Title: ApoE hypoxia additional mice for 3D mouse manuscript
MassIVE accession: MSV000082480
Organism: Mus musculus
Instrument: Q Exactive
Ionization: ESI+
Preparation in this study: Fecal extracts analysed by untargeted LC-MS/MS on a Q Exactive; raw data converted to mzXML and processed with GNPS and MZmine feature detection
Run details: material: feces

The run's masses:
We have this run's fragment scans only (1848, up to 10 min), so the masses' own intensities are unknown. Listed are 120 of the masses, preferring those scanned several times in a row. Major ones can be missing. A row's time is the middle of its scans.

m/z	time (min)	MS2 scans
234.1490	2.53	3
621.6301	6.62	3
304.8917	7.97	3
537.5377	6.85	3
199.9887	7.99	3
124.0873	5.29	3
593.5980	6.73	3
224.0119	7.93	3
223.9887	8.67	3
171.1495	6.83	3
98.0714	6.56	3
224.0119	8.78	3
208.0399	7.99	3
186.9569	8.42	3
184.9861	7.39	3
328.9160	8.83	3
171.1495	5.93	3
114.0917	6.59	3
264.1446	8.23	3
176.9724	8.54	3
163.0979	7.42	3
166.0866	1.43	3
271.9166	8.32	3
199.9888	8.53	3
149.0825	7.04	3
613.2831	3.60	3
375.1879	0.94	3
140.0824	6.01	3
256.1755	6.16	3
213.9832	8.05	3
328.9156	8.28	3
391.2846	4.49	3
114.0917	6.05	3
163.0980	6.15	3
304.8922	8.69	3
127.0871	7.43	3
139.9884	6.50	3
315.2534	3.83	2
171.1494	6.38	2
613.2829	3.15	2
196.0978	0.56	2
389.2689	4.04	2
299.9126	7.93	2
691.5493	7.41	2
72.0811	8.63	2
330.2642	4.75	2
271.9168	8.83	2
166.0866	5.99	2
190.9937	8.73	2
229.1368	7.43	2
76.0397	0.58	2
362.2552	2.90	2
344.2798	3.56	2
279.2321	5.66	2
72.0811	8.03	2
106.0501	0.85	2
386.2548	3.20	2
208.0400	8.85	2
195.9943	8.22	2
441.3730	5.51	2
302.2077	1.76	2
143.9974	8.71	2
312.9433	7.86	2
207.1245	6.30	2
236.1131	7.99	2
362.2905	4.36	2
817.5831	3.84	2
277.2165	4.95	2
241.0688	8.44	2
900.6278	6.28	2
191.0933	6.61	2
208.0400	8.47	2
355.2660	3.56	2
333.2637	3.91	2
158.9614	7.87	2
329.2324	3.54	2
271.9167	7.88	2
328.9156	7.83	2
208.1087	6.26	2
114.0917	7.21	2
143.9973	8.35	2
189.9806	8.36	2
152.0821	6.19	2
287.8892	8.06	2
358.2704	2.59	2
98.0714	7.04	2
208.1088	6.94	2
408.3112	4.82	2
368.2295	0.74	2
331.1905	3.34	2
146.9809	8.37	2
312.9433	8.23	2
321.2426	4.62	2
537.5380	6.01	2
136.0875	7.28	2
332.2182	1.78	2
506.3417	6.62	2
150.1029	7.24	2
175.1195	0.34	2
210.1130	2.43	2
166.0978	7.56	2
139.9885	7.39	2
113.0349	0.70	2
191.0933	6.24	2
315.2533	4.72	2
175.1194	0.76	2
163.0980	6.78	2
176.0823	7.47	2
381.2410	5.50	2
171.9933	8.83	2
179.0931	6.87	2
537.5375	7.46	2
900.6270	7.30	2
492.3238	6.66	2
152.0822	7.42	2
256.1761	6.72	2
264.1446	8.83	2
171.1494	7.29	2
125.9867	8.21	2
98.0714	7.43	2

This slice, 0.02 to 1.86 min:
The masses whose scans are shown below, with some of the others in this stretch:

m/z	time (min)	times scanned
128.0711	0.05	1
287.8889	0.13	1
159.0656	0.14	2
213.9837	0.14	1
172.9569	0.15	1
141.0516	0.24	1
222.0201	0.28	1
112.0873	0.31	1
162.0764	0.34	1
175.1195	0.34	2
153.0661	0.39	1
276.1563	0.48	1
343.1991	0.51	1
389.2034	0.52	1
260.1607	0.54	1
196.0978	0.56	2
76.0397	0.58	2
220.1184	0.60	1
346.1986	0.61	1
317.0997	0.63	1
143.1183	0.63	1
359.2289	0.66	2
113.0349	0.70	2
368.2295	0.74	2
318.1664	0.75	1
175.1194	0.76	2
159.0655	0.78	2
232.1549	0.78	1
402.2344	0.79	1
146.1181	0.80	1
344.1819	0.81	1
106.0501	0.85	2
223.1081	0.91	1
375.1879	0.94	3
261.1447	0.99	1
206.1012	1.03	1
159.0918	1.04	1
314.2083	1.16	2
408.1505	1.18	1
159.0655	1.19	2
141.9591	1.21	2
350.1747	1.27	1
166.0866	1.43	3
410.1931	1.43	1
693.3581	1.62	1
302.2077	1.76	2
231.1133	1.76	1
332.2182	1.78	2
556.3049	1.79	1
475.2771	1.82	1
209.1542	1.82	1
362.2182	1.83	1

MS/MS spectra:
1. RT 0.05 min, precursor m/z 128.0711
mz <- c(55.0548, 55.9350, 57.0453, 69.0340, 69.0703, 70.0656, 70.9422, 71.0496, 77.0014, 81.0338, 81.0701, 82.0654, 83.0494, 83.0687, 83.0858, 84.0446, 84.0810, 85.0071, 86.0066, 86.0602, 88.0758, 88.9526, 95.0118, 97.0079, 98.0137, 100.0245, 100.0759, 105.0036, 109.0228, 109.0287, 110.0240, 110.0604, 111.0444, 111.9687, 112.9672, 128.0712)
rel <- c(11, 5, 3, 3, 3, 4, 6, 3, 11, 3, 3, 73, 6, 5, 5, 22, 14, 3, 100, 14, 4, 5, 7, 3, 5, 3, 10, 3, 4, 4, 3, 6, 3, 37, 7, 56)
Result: Ion formula probably C6H10NO2+. Another ion of the same compound would help confirm this.

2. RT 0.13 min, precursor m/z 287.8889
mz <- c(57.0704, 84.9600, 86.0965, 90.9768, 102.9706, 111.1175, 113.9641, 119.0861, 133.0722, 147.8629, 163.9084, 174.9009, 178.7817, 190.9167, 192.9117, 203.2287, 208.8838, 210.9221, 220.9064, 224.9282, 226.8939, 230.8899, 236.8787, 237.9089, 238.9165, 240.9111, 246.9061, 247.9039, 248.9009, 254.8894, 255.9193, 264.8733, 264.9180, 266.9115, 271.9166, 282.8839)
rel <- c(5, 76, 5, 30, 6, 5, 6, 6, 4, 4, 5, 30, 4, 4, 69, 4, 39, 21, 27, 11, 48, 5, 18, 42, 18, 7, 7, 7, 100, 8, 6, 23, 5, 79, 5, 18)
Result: Reads as inorganic or metal-containing ion.

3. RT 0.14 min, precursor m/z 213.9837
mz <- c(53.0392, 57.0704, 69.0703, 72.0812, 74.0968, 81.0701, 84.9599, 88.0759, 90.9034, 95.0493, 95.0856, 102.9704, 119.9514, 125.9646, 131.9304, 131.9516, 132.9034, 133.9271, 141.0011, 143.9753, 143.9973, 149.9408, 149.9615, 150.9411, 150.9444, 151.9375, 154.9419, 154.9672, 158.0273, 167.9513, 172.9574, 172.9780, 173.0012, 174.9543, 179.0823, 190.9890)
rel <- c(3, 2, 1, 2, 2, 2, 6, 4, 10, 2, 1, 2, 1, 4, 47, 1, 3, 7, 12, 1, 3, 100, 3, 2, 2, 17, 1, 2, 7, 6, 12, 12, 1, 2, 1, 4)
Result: Reads as inorganic or metal-containing ion.

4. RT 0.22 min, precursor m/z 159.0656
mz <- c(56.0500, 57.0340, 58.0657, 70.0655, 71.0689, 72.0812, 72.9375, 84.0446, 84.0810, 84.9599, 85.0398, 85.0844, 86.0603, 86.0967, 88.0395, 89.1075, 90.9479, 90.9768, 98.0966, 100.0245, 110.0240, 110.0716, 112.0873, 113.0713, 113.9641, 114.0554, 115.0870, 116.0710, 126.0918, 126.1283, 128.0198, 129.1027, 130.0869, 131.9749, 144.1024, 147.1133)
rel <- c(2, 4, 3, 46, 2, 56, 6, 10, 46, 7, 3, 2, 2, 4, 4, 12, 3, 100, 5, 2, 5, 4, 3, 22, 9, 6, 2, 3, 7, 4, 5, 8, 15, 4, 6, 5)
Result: Low-mass fragments fit 114.0554 C5H8NO2+, 113.0713 C5H9N2O+, 84.0446 C4H6NO+. No formula scored well. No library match.

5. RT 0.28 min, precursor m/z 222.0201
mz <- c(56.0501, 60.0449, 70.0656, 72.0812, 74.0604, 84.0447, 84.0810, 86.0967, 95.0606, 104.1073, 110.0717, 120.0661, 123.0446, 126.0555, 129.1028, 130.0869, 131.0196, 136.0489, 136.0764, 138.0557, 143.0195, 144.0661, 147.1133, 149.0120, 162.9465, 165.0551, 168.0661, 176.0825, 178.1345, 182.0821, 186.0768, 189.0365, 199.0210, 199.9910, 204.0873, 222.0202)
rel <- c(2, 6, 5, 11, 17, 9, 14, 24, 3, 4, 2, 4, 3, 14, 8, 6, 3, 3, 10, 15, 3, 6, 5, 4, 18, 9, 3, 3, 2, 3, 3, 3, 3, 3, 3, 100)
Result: Ion formula probably C5H13KNO4S+.

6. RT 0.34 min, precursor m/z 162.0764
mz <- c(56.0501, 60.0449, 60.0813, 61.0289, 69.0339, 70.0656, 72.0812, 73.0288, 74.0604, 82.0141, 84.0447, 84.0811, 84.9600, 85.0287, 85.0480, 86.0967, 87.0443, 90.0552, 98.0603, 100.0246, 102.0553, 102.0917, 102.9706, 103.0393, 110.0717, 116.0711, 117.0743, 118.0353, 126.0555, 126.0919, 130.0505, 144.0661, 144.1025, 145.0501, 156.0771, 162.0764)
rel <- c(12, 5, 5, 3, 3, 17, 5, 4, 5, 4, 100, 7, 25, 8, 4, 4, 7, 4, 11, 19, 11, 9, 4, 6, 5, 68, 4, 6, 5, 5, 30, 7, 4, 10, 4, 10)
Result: [M+H]+ of C6H11NO4, probably Glutamic acid gamma methyl ester, COC(=O)CCC(N)C(=O)O. Class: Carboxylic acids and derivatives.
Fragment ions:
- 162.0764: precursor
- 145.0501: C6H9O4+
- 144.0661: C6H10NO3+
- 130.0505: C5H8NO3+
- 126.0555: C6H8NO2+
- 116.0711: C5H10NO2+
- 103.0393: C4H7O3+
- 102.0553: C4H8NO2+
- 98.0603: C5H8NO+
- 90.0552: C3H8NO2+
- 87.0443: C4H7O2+
- 85.0287: C4H5O2+
- 84.0811: C5H10N+
- 84.0447: C4H6NO+
- 74.0604: C3H8NO+
- 73.0288: C3H5O2+
- 72.0812: C4H10N+
- 70.0656: C4H8N+
- 60.0813: C3H10N+
- 60.0449: C2H6NO+
- 56.0501: C3H6N+
Candidates for C6H11NO4 [M+H]+, with the chance of each:
- Glutamic acid gamma methyl ester, COC(=O)CCC(N)C(=O)O 81%
- other 19%

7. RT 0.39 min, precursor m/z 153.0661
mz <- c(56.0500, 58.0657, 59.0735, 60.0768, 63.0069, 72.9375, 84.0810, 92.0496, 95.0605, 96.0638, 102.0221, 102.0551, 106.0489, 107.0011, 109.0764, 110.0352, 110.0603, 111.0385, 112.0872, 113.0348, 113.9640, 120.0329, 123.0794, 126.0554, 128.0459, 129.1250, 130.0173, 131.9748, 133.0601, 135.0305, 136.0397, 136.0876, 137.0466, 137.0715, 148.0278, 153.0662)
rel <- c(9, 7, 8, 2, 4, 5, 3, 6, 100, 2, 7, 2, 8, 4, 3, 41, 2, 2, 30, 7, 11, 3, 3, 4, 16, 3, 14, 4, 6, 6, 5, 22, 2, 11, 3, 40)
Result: [M+H]+ of C7H8N2O2, probably N1-Methyl-2-pyridone-5-carboxamide, Cn1cc(C(N)=O)ccc1=O.

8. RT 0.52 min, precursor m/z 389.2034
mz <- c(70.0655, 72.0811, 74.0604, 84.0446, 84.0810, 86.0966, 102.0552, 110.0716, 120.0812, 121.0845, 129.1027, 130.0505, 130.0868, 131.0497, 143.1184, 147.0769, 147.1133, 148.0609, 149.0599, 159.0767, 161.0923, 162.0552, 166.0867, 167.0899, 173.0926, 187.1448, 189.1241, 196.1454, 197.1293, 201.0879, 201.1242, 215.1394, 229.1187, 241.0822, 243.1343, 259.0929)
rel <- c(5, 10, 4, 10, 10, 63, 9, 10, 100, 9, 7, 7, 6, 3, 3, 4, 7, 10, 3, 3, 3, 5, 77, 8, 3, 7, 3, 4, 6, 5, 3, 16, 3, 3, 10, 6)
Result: Tentatively Leu-Glu-Gln, CC(C)CC(N)C(=O)NC(CCC(=O)O)C(=O)NC(CCC(N)=O)C(=O)O or a related isomer (C16H28N4O7, [M+H]+).
Fragment ions:
- 259.0929: C10H15N2O6+
- 243.1343: C11H19N2O4+
- 215.1394: C10H19N2O3+
- 201.0879: C8H13N2O4+
- 197.1293: C10H17N2O2+
- 187.1448: C9H19N2O2+
- 166.0867: C9H12NO2+
- 162.0552: C9H8NO2+
- 148.0609: C5H10NO4+
- 147.1133: C6H15N2O2+
- 130.0868: C6H12NO2+
- 130.0505: C5H8NO3+
- 129.1027: C6H13N2O+
- 120.0812: C8H10N+
- 110.0716: C5H8N3+
- 102.0552: C4H8NO2+
- 86.0966: C5H12N+
- 84.0810: C5H10N+
- 84.0446: C4H6NO+
- 74.0604: C3H8NO+
- 72.0811: C4H10N+
- 70.0655: C4H8N+

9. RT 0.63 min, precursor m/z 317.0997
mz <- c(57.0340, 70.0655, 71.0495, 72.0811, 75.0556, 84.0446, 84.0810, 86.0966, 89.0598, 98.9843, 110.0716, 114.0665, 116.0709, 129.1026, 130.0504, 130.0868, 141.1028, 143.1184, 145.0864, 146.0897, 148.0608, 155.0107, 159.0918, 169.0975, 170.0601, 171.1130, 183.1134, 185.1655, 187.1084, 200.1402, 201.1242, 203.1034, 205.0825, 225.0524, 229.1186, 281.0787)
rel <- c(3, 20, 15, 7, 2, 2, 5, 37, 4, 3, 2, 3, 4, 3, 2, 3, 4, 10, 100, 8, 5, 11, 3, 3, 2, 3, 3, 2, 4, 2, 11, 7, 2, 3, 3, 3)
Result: Low-mass fragments fit 145.0864 C7H13O3+, 143.1184 C7H15N2O+, 86.0966 C5H12N+, 72.0811 C4H10N+, 71.0495 C4H7O+, 70.0655 C4H8N+. Commonly read as 86.0966 (leucine or isoleucine immonium), 70.0655 (proline immonium), though other structures fit. No formula scored well. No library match.

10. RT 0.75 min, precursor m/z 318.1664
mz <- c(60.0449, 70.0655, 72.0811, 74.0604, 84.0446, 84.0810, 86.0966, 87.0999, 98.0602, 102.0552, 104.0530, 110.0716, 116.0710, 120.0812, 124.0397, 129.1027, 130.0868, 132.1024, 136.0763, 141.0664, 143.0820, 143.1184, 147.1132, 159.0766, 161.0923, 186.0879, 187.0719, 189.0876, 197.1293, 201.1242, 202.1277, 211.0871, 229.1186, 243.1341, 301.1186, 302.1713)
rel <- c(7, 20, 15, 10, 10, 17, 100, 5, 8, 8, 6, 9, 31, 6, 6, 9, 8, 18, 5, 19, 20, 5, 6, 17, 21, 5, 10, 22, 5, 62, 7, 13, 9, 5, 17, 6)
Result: Ion C13H24N3O6+, likely [M+H]+ of C13H23N3O6; structure open.
Fragment ions:
- 243.1341: C11H19N2O4+
- 229.1186: C10H17N2O4+
- 201.1242: C9H17N2O3+
- 197.1293: C10H17N2O2+
- 189.0876: C7H13N2O4+
- 187.0719: C7H11N2O4+
- 186.0879: C7H12N3O3+
- 161.0923: C6H13N2O3+
- 159.0766: C6H11N2O3+
- 147.1132: C6H15N2O2+
- 143.1184: C7H15N2O+
- 143.0820: C6H11N2O2+
- 141.0664: C6H9N2O2+
- 136.0763: C8H10NO+
- 132.1024: C6H14NO2+
- 130.0868: C6H12NO2+
- 129.1027: C6H13N2O+
- 124.0397: C6H6NO2+
- 120.0812: C8H10N+
- 116.0710: C5H10NO2+
- 110.0716: C5H8N3+
- 102.0552: C4H8NO2+
- 98.0602: C5H8NO+
- 86.0966: C5H12N+
- 84.0810: C5H10N+
- 84.0446: C4H6NO+
- 74.0604: C3H8NO+
- 72.0811: C4H10N+
- 70.0655: C4H8N+
- 60.0449: C2H6NO+
Candidates for C13H23N3O6 [M+H]+, with the chance of each:
- Leu-Asp-Ala, CC(C)CC(N)C(=O)NC(CC(=O)O)C(=O)NC(C)C(=O)O 21%
- Gly-Glu-Leu, CC(C)CC(NC(=O)C(CCC(=O)O)NC(=O)CN)C(=O)O 8%
- Ala-Asp-Ile, CCC(C)C(NC(=O)C(CC(=O)O)NC(=O)C(C)N)C(=O)O 7%
- Ala-Asp-Leu, CC(C)CC(NC(=O)C(CC(=O)O)NC(=O)C(C)N)C(=O)O 6%
- other 58%

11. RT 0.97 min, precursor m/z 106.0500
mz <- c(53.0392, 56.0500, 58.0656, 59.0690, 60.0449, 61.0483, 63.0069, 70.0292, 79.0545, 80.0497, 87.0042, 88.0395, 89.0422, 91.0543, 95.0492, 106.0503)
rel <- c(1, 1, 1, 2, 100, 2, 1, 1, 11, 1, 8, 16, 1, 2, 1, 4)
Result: [M+H]+ of C3H7NO3, probably SERINE, NC(CO)C(=O)O.
Fragment ions:
- 106.0503: precursor
- 88.0395: C3H6NO2+
- 60.0449: C2H6NO+
Candidates for C3H7NO3 [M+H]+, with the chance of each:
- SERINE, NC(CO)C(=O)O 85%
- other 15%

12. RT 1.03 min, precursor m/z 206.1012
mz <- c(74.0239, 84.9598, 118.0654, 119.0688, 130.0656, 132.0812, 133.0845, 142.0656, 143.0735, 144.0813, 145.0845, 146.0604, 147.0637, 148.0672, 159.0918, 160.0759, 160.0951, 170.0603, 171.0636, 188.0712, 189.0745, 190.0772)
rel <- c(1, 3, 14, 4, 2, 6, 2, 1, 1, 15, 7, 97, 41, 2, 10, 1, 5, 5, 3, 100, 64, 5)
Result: [M+H]+ of C11H12N2O2, probably Tryptophan, NC(Cc1c[nH]c2ccccc12)C(=O)O. The selected precursor is its M+1 isotope peak.

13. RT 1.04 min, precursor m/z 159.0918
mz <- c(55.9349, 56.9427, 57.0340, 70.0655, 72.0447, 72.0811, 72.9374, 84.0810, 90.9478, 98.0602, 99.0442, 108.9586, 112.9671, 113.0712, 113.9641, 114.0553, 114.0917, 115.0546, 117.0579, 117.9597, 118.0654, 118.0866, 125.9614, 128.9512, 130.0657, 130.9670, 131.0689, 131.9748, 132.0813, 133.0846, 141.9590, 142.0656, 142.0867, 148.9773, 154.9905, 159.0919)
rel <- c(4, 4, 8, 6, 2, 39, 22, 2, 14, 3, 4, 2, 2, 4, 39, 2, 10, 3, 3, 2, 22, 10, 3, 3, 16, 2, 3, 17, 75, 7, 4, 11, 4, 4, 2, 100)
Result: The ion is C10H11N2+.

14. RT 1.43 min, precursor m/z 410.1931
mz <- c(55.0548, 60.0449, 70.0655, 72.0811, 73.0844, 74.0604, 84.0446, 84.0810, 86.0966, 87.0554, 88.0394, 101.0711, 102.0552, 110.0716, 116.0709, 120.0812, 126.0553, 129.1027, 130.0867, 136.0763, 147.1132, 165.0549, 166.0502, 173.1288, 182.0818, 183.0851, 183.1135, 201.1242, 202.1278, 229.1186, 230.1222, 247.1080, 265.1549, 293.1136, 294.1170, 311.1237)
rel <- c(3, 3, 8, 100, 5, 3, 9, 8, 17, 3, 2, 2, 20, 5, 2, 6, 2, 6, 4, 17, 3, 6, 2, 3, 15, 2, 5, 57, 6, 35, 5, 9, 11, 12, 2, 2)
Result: Ion C19H28N3O7+, likely [M+H]+ of C19H27N3O7; structure open.
Fragment ions:
- 293.1136: C14H17N2O5+
- 265.1549: C14H21N2O3+
- 247.1080: C13H15N2O3+
- 229.1186: C10H17N2O4+
- 201.1242: C9H17N2O3+
- 183.1135: C9H15N2O2+
- 182.0818: C9H12NO3+
- 165.0549: C9H9O3+
- 136.0763: C8H10NO+
- 129.1027: C6H13N2O+
- 120.0812: C8H10N+
- 110.0716: C5H8N3+
- 102.0552: C4H8NO2+
- 86.0966: C5H12N+
- 84.0810: C5H10N+
- 84.0446: C4H6NO+
- 72.0811: C4H10N+
- 70.0655: C4H8N+
Candidates for C19H27N3O7 [M+H]+, with the chance of each:
- Val-Glu-Tyr, CC(C)C(N)C(=O)NC(CCC(=O)O)C(=O)NC(Cc1ccc(O)cc1)C(=O)O 15%
- Glu-Val-Tyr, CC(C)C(NC(=O)C(N)CCC(=O)O)C(=O)NC(Cc1ccc(O)cc1)C(=O)O 9%
- other 76%

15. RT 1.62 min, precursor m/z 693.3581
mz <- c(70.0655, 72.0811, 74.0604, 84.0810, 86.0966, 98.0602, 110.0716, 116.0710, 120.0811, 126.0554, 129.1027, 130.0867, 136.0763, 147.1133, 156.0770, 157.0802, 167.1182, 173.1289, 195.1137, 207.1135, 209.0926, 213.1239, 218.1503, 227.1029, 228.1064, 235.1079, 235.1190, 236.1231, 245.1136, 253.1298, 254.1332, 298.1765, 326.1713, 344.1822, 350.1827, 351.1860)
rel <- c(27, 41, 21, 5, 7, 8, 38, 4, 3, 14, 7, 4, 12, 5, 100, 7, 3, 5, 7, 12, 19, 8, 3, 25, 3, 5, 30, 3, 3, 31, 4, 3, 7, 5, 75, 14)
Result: Ion formula probably C31H49N8O10+.
Fragment ions:
- 344.1822: C15H26N3O6+
- 326.1713: C15H24N3O5+
- 235.1079: C12H15N2O3+
- 227.1029: C10H15N2O4+
- 213.1239: C10H17N2O3+
- 209.0926: C10H13N2O3+
- 207.1135: C11H15N2O2+
- 195.1137: C10H15N2O2+
- 173.1289: C8H17N2O2+
- 156.0770: C6H10N3O2+
- 147.1133: C6H15N2O2+
- 136.0763: C8H10NO+
- 129.1027: C6H13N2O+
- 126.0554: C6H8NO2+
- 116.0710: C5H10NO2+
- 110.0716: C5H8N3+
- 98.0602: C5H8NO+
- 86.0966: C5H12N+
- 84.0810: C5H10N+
- 74.0604: C3H8NO+
- 72.0811: C4H10N+
- 70.0655: C4H8N+

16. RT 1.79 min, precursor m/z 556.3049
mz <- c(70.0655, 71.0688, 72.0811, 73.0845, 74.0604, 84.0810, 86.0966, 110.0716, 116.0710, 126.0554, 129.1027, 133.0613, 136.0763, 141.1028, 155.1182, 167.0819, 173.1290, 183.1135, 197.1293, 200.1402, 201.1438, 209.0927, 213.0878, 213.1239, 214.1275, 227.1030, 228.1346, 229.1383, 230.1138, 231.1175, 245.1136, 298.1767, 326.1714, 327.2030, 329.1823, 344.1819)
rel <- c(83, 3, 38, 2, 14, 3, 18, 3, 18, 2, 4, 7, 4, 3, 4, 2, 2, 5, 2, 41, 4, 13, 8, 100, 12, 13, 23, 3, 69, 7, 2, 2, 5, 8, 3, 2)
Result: Low-mass fragments fit 116.0710 C5H10NO2+, 86.0966 C5H12N+, 74.0604 C3H8NO+, 72.0811 C4H10N+, 70.0655 C4H8N+. Commonly read as 86.0966 (leucine or isoleucine immonium), 70.0655 (proline immonium), though other structures fit. No formula scored well. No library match.

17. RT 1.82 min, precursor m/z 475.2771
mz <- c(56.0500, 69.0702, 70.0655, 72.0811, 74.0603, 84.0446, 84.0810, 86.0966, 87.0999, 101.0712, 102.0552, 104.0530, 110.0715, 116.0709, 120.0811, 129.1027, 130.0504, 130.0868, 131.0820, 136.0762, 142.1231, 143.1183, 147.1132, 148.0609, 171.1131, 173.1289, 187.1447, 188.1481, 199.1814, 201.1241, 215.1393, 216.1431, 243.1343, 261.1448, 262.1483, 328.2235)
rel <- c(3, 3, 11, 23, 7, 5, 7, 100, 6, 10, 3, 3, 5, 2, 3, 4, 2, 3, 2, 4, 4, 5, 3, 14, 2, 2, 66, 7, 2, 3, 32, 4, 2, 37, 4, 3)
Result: Ion C21H39N4O8+, likely [M+H]+ of C21H38N4O8; structure open.
Fragment ions:
- 261.1448: C11H21N2O5+
- 215.1393: C10H19N2O3+
- 187.1447: C9H19N2O2+
- 148.0609: C5H10NO4+
- 143.1183: C7H15N2O+
- 129.1027: C6H13N2O+
- 110.0715: C5H8N3+
- 101.0712: C4H9N2O+
- 86.0966: C5H12N+
- 84.0810: C5H10N+
- 84.0446: C4H6NO+
- 74.0603: C3H8NO+
- 72.0811: C4H10N+
- 70.0655: C4H8N+

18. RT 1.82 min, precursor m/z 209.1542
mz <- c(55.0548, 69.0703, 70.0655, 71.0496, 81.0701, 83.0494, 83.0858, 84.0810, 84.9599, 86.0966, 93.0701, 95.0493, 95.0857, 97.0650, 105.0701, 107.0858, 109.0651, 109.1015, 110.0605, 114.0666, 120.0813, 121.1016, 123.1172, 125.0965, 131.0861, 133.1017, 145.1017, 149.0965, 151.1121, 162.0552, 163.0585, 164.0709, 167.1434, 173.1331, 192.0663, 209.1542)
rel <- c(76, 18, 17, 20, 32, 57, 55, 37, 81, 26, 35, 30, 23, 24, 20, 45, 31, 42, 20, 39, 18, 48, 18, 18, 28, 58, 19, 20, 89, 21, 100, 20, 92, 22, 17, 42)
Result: Precursor loses 2 H2O to 173.1331, C2H2O to 167.1434. Low-mass fragments fit 167.1434 C11H19O+, 151.1121 C10H15O+, 149.0965 C10H13O+, 133.1017 C10H13+, 125.0965 C8H13O+, 123.1172 C9H15+, 121.1016 C9H13+, 109.1015 C8H13+, 109.0651 C7H9O+, 107.0858 C8H11+, 105.0701 C8H9+, 97.0650 C6H9O+, 95.0857 C7H11+, 95.0493 C6H7O+, 93.0701 C7H9+, 86.0966 C5H12N+, 83.0858 C6H11+, 83.0494 C5H7O+, 81.0701 C6H9+, 71.0496 C4H7O+, 69.0703 C5H9+, 55.0548 C4H7+. Commonly read as 86.0966 (leucine or isoleucine immonium), though other structures fit. No formula scored well. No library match.

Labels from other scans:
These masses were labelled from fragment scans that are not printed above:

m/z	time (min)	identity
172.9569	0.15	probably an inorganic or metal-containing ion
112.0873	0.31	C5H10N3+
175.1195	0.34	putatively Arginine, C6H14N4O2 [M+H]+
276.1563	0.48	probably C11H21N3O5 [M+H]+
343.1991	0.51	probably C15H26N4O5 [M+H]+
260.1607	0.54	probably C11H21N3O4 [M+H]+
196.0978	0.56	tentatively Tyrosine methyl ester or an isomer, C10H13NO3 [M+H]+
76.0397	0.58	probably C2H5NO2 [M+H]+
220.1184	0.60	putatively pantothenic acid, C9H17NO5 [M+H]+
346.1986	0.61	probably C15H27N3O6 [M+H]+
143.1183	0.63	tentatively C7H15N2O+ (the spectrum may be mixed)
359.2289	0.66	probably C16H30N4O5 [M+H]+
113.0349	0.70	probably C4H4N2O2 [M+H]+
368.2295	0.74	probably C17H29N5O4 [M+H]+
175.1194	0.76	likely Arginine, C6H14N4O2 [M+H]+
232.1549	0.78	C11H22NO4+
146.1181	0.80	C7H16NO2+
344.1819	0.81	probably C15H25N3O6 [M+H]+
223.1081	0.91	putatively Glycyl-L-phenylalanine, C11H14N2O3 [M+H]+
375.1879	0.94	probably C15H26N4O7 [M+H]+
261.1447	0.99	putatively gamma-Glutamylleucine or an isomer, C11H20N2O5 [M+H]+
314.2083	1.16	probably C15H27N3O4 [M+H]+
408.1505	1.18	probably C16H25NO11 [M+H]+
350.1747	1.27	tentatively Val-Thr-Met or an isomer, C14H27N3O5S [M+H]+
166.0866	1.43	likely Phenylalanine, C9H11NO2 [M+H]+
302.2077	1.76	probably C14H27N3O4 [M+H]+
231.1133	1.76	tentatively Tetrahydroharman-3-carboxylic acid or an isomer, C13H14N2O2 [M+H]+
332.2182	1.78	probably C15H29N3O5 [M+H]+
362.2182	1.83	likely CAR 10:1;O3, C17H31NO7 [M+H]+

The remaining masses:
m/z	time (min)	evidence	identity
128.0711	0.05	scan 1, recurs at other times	tentatively C6H10NO2+ (perhaps background, or a peak's tail)
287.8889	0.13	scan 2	probably an inorganic or metal-containing ion
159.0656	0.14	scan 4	unknown
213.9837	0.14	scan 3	probably an inorganic or metal-containing ion
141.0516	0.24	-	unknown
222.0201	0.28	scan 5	tentatively C5H13KNO4S+
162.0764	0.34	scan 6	likely Glutamic acid gamma methyl ester, C6H11NO4 [M+H]+
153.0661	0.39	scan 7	likely N1-Methyl-2-pyridone-5-carboxamide, C7H8N2O2 [M+H]+
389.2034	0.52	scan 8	tentatively Leu-Glu-Gln or an isomer, C16H28N4O7 [M+H]+
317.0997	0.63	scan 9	unknown
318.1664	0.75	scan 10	probably C13H23N3O6 [M+H]+
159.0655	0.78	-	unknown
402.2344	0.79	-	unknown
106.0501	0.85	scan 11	likely SERINE, C3H7NO3 [M+H]+
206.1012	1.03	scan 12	perhaps an isotope peak of C11H13N2O2+
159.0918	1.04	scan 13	probably C10H11N2+
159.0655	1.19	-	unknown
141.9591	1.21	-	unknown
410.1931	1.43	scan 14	probably C19H27N3O7 [M+H]+
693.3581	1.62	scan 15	tentatively C31H49N8O10+
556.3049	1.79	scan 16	unknown
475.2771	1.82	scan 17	probably C21H38N4O8 [M+H]+
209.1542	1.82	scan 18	unknown